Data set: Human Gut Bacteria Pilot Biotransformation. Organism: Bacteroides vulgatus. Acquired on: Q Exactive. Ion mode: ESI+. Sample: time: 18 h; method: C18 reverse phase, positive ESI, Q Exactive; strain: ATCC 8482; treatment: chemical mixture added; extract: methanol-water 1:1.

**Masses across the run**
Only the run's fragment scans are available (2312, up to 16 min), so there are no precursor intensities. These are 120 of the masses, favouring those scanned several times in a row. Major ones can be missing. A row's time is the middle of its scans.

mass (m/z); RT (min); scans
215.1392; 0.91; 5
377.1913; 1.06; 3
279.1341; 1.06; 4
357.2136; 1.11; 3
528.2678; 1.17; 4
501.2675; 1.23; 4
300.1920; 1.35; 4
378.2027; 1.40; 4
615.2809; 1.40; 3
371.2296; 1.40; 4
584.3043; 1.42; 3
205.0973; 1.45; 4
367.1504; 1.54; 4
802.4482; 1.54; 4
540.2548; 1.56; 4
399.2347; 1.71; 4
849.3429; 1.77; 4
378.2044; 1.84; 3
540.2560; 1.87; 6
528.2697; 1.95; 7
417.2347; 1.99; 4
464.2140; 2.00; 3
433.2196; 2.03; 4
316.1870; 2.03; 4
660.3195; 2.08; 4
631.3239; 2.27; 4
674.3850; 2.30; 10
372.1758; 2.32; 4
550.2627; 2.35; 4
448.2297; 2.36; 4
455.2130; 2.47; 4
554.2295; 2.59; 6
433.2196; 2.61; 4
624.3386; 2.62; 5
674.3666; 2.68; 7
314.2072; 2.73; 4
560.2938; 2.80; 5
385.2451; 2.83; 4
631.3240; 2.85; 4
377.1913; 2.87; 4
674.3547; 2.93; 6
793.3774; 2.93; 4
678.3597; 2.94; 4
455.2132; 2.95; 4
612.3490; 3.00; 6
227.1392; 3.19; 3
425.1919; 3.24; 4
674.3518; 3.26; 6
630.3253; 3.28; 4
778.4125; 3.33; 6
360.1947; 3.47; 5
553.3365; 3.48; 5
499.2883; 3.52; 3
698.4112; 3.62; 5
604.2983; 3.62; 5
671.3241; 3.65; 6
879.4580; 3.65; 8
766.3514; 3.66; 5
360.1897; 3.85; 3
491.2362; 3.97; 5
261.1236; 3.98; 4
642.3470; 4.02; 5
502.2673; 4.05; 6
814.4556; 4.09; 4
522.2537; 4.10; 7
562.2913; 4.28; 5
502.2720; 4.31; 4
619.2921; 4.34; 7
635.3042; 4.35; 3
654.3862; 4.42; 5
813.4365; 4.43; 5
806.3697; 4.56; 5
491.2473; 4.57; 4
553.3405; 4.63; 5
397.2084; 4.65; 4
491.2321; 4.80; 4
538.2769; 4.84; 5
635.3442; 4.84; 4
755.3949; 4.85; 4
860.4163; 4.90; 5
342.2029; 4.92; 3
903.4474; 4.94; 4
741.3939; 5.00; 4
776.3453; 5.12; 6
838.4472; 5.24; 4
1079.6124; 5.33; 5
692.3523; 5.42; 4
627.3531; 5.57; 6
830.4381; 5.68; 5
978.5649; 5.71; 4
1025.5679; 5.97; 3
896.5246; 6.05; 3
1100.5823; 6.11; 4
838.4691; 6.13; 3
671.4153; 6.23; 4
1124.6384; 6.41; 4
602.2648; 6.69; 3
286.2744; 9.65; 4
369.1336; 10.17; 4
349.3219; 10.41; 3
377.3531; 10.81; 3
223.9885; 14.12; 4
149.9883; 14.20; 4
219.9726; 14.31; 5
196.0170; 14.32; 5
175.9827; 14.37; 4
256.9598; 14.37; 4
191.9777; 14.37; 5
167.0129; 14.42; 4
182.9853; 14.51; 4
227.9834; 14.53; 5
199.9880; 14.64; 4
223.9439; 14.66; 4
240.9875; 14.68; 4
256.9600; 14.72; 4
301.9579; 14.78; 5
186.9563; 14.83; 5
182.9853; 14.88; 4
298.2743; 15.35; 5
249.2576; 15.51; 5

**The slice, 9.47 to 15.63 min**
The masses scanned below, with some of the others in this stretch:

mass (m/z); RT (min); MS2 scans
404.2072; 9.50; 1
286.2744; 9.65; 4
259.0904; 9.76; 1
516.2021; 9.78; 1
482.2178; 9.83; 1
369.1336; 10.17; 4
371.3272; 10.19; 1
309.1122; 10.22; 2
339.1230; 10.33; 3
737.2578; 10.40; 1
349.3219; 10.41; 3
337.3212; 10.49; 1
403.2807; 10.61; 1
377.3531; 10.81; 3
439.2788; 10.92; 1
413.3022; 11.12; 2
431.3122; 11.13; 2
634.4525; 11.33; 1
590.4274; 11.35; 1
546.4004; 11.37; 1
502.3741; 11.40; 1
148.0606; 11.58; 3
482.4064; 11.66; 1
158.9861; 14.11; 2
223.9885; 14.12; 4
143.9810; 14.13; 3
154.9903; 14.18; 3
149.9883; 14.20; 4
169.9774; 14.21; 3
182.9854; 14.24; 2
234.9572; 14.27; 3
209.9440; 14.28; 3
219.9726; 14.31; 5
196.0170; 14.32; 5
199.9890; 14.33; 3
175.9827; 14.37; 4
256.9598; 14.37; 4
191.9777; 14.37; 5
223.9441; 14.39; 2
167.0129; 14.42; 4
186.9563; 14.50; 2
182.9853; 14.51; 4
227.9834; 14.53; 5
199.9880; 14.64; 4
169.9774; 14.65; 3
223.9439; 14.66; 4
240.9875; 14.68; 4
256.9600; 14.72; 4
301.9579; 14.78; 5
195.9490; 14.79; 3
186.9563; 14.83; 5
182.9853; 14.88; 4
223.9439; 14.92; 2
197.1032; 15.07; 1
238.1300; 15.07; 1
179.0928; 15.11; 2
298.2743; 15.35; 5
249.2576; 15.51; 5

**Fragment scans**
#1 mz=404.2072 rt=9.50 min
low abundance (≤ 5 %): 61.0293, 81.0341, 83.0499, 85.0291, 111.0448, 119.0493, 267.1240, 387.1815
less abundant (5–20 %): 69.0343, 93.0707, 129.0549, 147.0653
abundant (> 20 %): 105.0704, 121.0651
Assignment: Ion C22H30NO6+, likely [M+NH4]+ of C22H26O6; structure open. (p = 0.98).
Chance of each structure for C22H26O6 [M+NH4]+: Cc1ccc(C2OC3COC(c4ccc(C)cc4)OC3C(C(O)CO)O2)cc1 (0.47) | Cc1ccc(C2OCC(C(O)C(O)C3COC(c4ccc(C)cc4)O3)O2)cc1 (0.09) | Cc1ccccc1C1OC2COC(c3ccccc3C)OC2C(C(O)CO)O1 (0.04) | Cc1ccc(C2OCC(C3OC(c4ccc(C)cc4)OC3C(O)CO)O2)cc1 (0.03) | not listed (0.37)
Fragment ions: 147.0653 = C6H11O4+ | 129.0549 = C6H9O3+ | 121.0651 = C8H9O+ | 105.0704 = C8H9+ | 93.0707 = C7H9+ | 69.0343 = C4H5O+

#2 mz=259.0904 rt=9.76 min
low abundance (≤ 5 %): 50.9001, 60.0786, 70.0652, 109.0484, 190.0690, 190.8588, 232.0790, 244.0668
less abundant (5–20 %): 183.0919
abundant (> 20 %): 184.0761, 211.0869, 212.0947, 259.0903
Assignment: Best formula C14H14N2OS as [M+H]+; not identified further.
Fragment ions: 259.0903 = C14H15N2OS+ precursor | 212.0947 = C13H12N2O+• | 211.0869 = C13H11N2O+ | 184.0761 = C12H10NO+ | 183.0919 = C12H11N2+

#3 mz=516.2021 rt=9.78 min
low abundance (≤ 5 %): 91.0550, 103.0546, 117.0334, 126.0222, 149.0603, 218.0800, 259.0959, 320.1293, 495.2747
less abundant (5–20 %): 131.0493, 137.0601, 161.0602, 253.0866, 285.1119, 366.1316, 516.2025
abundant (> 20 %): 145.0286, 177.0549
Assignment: The ion is C30H30NO7+. (p = 0.93).
Fragment ions: 516.2025 = C30H30NO7+ precursor | 285.1119 = C17H17O4+ | 253.0866 = C16H13O3+ | 177.0549 = C10H9O3+ | 161.0602 = C10H9O2+ | 145.0286 = C9H5O2+ | 137.0601 = C8H9O2+ | 131.0493 = C9H7O+ | 117.0334 = C8H5O+ | 103.0546 = C8H7+

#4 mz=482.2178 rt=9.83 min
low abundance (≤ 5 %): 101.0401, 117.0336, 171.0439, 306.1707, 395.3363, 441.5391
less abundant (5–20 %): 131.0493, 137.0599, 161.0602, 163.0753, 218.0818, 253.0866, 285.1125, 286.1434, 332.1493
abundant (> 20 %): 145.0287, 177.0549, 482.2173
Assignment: The ion is C27H32NO7+. (p = 0.98).
Fragment ions: 482.2173 = C27H32NO7+ precursor | 332.1493 = C18H22NO5+ | 306.1707 = C17H24NO4+ | 286.1434 = C17H20NO3+ | 285.1125 = C17H17O4+ | 253.0866 = C16H13O3+ | 218.0818 = C12H12NO3+ | 177.0549 = C10H9O3+ | 163.0753 = C10H11O2+ | 161.0602 = C10H9O2+ | 145.0287 = C9H5O2+ | 137.0599 = C8H9O2+ | 131.0493 = C9H7O+

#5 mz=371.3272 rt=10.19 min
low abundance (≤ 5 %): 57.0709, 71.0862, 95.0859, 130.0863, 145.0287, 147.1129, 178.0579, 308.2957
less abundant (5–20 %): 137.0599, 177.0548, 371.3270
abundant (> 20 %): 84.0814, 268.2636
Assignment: Tentative composition C21H43N2O3+. (p = 0.90).
Fragment ions: 371.3270 = C21H43N2O3+ precursor | 268.2636 = C17H34NO+ | 137.0599 = C8H9O2+ | 84.0814 = C5H10N+

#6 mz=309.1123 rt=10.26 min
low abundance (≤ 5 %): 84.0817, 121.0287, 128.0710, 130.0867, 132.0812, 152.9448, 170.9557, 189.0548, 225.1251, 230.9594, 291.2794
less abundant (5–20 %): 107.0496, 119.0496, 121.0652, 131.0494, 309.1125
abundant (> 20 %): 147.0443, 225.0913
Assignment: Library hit: Bisdemethoxycurcumin; C19H16O4; [M+H]+; O=C(C=Cc1ccc(O)cc1)CC(=O)C=Cc1ccc(O)cc1. The isomer 5-hydroxy-1,7-bis(4-hydroxyphenyl)hepta-1,4,6-trien-3-one (O=C(C=Cc1ccc(O)cc1)C=C(O)C=Cc1ccc(O)cc1) fits about as well. Compound class: Phenylpropanoids and polyketides > Diarylheptanoids.
Fragment ions: 309.1125 = C19H17O4+ precursor | 225.0913 = C15H13O2+ | 189.0548 = C11H9O3+ | 147.0443 = C9H7O2+ | 131.0494 = C9H7O+ | 121.0652 = C8H9O+ | 121.0287 = C7H5O2+ | 119.0496 = C8H7O+ | 107.0496 = C7H7O+

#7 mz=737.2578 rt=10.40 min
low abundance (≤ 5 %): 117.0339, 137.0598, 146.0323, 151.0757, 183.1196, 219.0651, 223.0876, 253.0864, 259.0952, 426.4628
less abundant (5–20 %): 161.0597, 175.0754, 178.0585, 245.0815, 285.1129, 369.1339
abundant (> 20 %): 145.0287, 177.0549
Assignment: The ion is C42H41O12+. (p = 0.96). Class: Diarylheptanoids.
Fragment ions: 369.1339 = C21H21O6+ | 285.1129 = C17H17O4+ | 245.0815 = C14H13O4+ | 177.0549 = C10H9O3+ | 175.0754 = C11H11O2+ | 161.0597 = C10H9O2+ | 145.0287 = C9H5O2+

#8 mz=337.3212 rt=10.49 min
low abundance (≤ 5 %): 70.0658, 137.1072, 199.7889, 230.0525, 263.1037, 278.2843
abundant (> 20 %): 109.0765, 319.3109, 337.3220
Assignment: The ion is C21H41N2O+. (p = 0.94).
Fragment ions: 337.3220 = C21H41N2O+ precursor | 319.3109 = C21H39N2+ | 109.0765 = C6H9N2+ | 70.0658 = C4H8N+

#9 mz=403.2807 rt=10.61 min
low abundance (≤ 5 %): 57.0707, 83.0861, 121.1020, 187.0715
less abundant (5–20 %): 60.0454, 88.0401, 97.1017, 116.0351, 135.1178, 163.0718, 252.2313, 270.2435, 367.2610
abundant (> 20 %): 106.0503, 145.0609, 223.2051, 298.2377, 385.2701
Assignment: Ion C20H39N2O6+, likely [M+H]+ of C20H38N2O6; structure open. (p = 1.00). Class: Carboxylic acids and derivatives.
Chance of each structure for C20H38N2O6 [M+H]+: CC(C)CCCCCCCCCC(O)CC(=O)NCC(=O)NC(CO)C(=O)O (in silico) (0.12) | CCCCCCCCCCCCC(O)CC(=O)NCC(=O)NC(CO)C(=O)O (in silico) (0.06) | not listed (0.82)
Fragment ions: 385.2701 = C20H37N2O5+ | 367.2610 = C20H35N2O4+ | 298.2377 = C17H32NO3+ | 270.2435 = C16H32NO2+ | 163.0718 = C5H11N2O4+ | 145.0609 = C5H9N2O3+ | 135.1178 = C10H15+ | 116.0351 = C4H6NO3+ | 106.0503 = C3H8NO3+ | 97.1017 = C7H13+ | 88.0401 = C3H6NO2+ | 60.0454 = C2H6NO+

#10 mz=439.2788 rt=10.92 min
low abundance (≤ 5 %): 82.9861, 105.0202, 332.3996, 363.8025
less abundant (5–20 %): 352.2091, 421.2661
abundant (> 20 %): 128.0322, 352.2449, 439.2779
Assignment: Ion C21H40N2NaO6+, likely [M+Na]+ of C21H40N2O6; structure open. (p = 0.95). Class: Carboxylic acids and derivatives.
Chance of each structure for C21H40N2O6 [M+Na]+: CCCCCCCCCCCCCC(O)CC(=O)NCC(=O)NC(CO)C(=O)O (in silico) (0.07) | CC(C)CCCCCCCCCCC(O)CC(=O)NCC(=O)NC(CO)C(=O)O (in silico) (0.05) | not listed (0.88)
Fragment ions: 439.2779 = C21H40N2NaO6+ precursor | 352.2091 = C17H31NNaO5+ | 128.0322 = C3H7NNaO3+

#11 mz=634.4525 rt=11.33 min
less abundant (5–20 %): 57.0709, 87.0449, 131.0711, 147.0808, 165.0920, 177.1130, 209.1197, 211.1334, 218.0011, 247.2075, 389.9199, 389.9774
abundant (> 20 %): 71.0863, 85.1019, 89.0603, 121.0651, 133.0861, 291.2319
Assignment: Neutral formula C33H60O10 ([M+NH4]+); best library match Nonoxynol-9, SMILES C(COCCOCCOCCOCCOCCOCCOCCO)OCCOc1ccc(CCCCCCCCC)cc1. (Phenol ethers).
Fragment ions: 291.2319 = C19H31O2+ (*CCOCCOc1ccc(CCCCCCCCC)cc1) | 211.1334 = C12H19O3+ | 177.1130 = C8H17O4+ (*CCOCCOCCOCCO) | 165.0920 = C10H13O2+ | 147.0808 = C10H11O+ | 133.0861 = C6H13O3+ (*CCOCCOCCO) | 131.0711 = C6H11O3+ | 121.0651 = C8H9O+ | 89.0603 = C4H9O2+ (*CCOCCO) | 87.0449 = C4H7O2+ | 85.1019 = C6H13+ (*CCCCCC) | 71.0863 = C5H11+ (*CCCCC) | 57.0709 = C4H9+ (*CCCC)

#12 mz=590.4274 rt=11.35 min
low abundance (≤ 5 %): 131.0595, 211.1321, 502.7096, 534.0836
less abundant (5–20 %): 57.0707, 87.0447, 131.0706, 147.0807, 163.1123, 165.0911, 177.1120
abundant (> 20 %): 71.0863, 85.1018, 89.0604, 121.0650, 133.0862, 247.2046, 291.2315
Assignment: Ion C31H60NO9+, likely [M+NH4]+ of C31H56O9; structure open. (p = 0.97). Class: Phenol ethers.
Chance of each structure for C31H56O9 [M+NH4]+: CCCCCCCCCc1ccc(OCCOCCOCCOCCOCCOCCOCCOCCO)cc1 (0.42) | CCCCCCC(C)(C)c1ccc(OCCOCCOCCOCCOCCOCCOCCOCCO)cc1 (0.07) | CCC(C)CCC(CC)c1ccc(OCCOCCOCCOCCOCCOCCOCCOCCO)cc1 (0.03) | not listed (0.48)
Fragment ions: 291.2315 = C19H31O2+ | 165.0911 = C10H13O2+ | 163.1123 = C11H15O+ | 147.0807 = C10H11O+ | 131.0706 = C6H11O3+ | 121.0650 = C8H9O+ | 87.0447 = C4H7O2+ | 85.1018 = C6H13+ | 71.0863 = C5H11+ | 57.0707 = C4H9+

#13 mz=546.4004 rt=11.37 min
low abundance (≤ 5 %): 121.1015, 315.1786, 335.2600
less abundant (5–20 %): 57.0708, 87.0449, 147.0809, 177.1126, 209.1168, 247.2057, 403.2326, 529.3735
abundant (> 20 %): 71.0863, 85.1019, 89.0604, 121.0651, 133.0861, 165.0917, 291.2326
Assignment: Ion C29H56NO8+, likely [M+NH4]+ of C29H52O8; structure open. (p = 0.98). Class: Phenol ethers.
Chance of each structure for C29H52O8 [M+NH4]+: CCCCCCCCCc1ccc(OCCOCCOCCOCCOCCOCCOCCO)cc1 (0.49) | CCCCCCC(C)(C)c1ccc(OCCOCCOCCOCCOCCOCCOCCO)cc1 (0.06) | CCC(C)CCC(CC)c1ccc(OCCOCCOCCOCCOCCOCCOCCO)cc1 (0.05) | CC(C)CCCCCCc1ccc(OCCOCCOCCOCCOCCOCCOCCO)cc1 (0.03) | not listed (0.37)
Fragment ions: 529.3735 = C29H53O8+ | 403.2326 = C20H35O8+ | 291.2326 = C19H31O2+ | 247.2057 = C17H27O+ | 209.1168 = C12H17O3+ | 165.0917 = C10H13O2+ | 147.0809 = C10H11O+ | 121.0651 = C8H9O+ | 87.0449 = C4H7O2+ | 85.1019 = C6H13+ | 71.0863 = C5H11+ | 57.0708 = C4H9+

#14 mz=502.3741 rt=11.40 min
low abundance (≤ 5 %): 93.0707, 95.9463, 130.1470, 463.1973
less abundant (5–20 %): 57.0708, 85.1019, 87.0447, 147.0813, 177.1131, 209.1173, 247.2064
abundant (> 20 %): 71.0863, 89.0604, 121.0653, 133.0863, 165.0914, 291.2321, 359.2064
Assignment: Ion C27H52NO7+, likely [M+NH4]+ of C27H48O7; structure open. (p = 0.97). Class: Benzene and substituted derivatives.
Chance of each structure for C27H48O7 [M+NH4]+: CCCCCCC(C)(C)c1ccc(OCCOCCOCCOCCOCCOCCO)cc1 (0.21) | CCCCCCCCCc1ccc(OCCOCCOCCOCCOCCOCCO)cc1 (0.14) | not listed (0.65)
Fragment ions: 359.2064 = C18H31O7+ | 247.2064 = C17H27O+ | 209.1173 = C12H17O3+ | 165.0914 = C10H13O2+ | 147.0813 = C10H11O+ | 121.0653 = C8H9O+ | 93.0707 = C7H9+ | 87.0447 = C4H7O2+ | 85.1019 = C6H13+ | 71.0863 = C5H11+ | 57.0708 = C4H9+

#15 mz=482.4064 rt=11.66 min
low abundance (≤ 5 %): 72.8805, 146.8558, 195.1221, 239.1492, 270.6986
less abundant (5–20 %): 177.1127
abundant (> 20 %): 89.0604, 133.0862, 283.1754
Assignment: Ion C25H56NO7+, likely [M+NH4]+ of C25H52O7; structure open. (p = 0.93). Class: Organooxygen compounds.
Chance of each structure for C25H52O7 [M+NH4]+: CCCCCCCCCCCCCOCCOCCOCCOCCOCCOCCO (0.28) | CCCCCCCCCCCC(C)OCCOCCOCCOCCOCCOCCO (in silico) (0.06) | not listed (0.66)
Fragment ions: 283.1754 = C12H27O7+

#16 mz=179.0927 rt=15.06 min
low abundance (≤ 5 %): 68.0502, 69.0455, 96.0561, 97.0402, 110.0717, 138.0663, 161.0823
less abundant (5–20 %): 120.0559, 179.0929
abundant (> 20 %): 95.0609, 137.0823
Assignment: The ion is C8H11N4O+. (p = 1.00).
Fragment ions: 179.0929 = C8H11N4O+ precursor | 137.0823 = C6H9N4+ | 120.0559 = C6H6N3+ | 95.0609 = C5H7N2+ | 69.0455 = C3H5N2+

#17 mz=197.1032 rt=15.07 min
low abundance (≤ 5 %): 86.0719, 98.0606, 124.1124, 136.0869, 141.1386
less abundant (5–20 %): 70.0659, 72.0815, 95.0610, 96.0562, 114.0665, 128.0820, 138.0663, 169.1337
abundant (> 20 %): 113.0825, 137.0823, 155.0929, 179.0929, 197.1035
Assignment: Ion C8H13N4O2+, likely [M+H]+ of C8H12N4O2; structure open. (p = 0.92).
Fragment ions: 197.1035 = C8H13N4O2+ precursor | 179.0929 = C8H11N4O+ | 155.0929 = C6H11N4O+ | 138.0663 = C6H8N3O+ | 137.0823 = C6H9N4+ | 128.0820 = C5H10N3O+ | 114.0665 = C4H8N3O+ | 113.0825 = C4H9N4+ | 96.0562 = C4H6N3+ | 95.0610 = C5H7N2+ | 72.0815 = C4H10N+ | 70.0659 = C4H8N+

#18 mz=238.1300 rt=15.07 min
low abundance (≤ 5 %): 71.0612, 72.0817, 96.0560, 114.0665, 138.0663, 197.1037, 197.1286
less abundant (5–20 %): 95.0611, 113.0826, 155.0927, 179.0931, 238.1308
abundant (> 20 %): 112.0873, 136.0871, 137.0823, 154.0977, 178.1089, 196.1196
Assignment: The ion is C10H16N5O2+. This ion alone may not settle the call. (p = 0.98).
Fragment ions: 238.1308 = C10H16N5O2+ precursor | 196.1196 = C8H14N5O+ | 179.0931 = C8H11N4O+ | 178.1089 = C8H12N5+ | 155.0927 = C6H11N4O+ | 154.0977 = C7H12N3O+ | 137.0823 = C6H9N4+ | 136.0871 = C7H10N3+ | 113.0826 = C4H9N4+ | 112.0873 = C5H10N3+ | 95.0611 = C5H7N2+

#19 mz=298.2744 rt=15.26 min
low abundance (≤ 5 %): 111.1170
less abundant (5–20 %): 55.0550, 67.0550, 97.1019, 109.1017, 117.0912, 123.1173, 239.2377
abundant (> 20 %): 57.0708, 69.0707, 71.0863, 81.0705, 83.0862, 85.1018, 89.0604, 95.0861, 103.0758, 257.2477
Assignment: The ion is C18H36NO2+. (p = 1.00).
Fragment ions: 257.2477 = C16H33O2+ | 239.2377 = C16H31O+ | 123.1173 = C9H15+ | 117.0912 = C6H13O2+ | 111.1170 = C8H15+ | 109.1017 = C8H13+ | 103.0758 = C5H11O2+ | 97.1019 = C7H13+ | 95.0861 = C7H11+ | 85.1018 = C6H13+ | 83.0862 = C6H11+ | 81.0705 = C6H9+ | 71.0863 = C5H11+ | 69.0707 = C5H9+ | 67.0550 = C5H7+ | 57.0708 = C4H9+ | 55.0550 = C4H7+

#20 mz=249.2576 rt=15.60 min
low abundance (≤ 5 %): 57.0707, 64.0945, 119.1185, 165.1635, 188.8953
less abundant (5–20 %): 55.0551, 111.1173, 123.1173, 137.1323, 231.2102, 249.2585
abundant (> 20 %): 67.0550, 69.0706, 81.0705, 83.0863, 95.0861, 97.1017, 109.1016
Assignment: The ion is C18H33+. (p = 1.00).
Fragment ions: 249.2585 = C18H33+ precursor | 137.1323 = C10H17+ | 123.1173 = C9H15+ | 111.1173 = C8H15+ | 109.1016 = C8H13+ | 97.1017 = C7H13+ | 95.0861 = C7H11+ | 83.0863 = C6H11+ | 81.0705 = C6H9+ | 69.0706 = C5H9+ | 67.0550 = C5H7+ | 57.0707 = C4H9+ | 55.0551 = C4H7+

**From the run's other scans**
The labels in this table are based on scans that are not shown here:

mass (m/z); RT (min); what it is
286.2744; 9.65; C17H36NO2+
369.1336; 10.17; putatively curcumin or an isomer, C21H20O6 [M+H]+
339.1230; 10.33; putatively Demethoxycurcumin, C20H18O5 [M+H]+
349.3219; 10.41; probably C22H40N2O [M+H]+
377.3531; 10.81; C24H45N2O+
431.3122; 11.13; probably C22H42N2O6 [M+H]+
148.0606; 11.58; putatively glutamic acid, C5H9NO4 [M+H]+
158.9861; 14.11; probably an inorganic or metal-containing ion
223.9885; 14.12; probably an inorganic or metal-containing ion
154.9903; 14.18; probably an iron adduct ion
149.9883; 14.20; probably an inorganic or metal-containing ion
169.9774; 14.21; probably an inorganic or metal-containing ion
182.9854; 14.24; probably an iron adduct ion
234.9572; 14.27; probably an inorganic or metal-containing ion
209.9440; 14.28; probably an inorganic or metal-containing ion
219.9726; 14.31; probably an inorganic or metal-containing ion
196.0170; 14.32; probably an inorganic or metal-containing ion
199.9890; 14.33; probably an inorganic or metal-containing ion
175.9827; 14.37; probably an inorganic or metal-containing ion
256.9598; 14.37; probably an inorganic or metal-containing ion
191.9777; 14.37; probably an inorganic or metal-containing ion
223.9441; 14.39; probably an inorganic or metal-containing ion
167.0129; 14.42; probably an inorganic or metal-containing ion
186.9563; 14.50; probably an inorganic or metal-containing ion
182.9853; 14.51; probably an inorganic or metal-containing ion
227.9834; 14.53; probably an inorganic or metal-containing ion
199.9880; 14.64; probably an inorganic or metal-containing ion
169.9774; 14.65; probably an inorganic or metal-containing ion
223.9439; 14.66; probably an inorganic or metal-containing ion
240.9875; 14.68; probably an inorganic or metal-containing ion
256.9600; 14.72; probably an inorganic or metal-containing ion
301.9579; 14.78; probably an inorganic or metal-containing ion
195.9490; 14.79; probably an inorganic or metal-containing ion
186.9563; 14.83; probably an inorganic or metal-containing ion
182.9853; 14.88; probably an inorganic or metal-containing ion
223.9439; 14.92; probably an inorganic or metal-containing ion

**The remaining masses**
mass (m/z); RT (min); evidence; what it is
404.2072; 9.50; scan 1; probably C22H26O6 [M+NH4]+
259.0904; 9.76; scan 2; probably C14H14N2OS [M+H]+
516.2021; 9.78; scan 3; C30H30NO7+
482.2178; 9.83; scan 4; C27H32NO7+
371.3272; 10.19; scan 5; tentatively C21H43N2O3+
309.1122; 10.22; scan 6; putatively Bisdemethoxycurcumin or an isomer, C19H16O4 [M+H]+
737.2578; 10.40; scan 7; C42H41O12+
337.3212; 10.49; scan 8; C21H41N2O+
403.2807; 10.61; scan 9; probably C20H38N2O6 [M+H]+
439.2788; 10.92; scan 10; probably C21H40N2O6 [M+Na]+
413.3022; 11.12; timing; probably [M+H-H2O]+ of the molecule that gives 431.3122 (C22H42N2O6)
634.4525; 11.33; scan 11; putatively Nonoxynol-9, C33H60O10 [M+NH4]+, usually a lab contaminant
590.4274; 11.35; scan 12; probably C31H56O9 [M+NH4]+, in a PEG-type series, so probably a contaminant
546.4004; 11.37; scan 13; probably C29H52O8 [M+NH4]+, in a PEG-type series, so probably a contaminant
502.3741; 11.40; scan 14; probably C27H48O7 [M+NH4]+, in a PEG-type series, so probably a contaminant
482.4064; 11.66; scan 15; probably C25H52O7 [M+NH4]+
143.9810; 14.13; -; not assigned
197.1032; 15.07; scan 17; probably C8H12N4O2 [M+H]+
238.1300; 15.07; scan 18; probably C10H16N5O2+
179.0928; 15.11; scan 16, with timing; probably [M+H-H2O]+ of the molecule that gives 197.1032 (C8H12N4O2)
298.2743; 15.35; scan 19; C18H36NO2+
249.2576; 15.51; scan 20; C18H33+

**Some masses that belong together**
- At 11.13 min, 2 masses probably come from one molecule, C22H42N2O6: 431.3122 [M+H]+ and 413.3022 [M+H-H2O]+.
- At 15.07 min, 2 masses probably come from one molecule, C8H12N4O2: 197.1032 [M+H]+ and 179.0928 [M+H-H2O]+.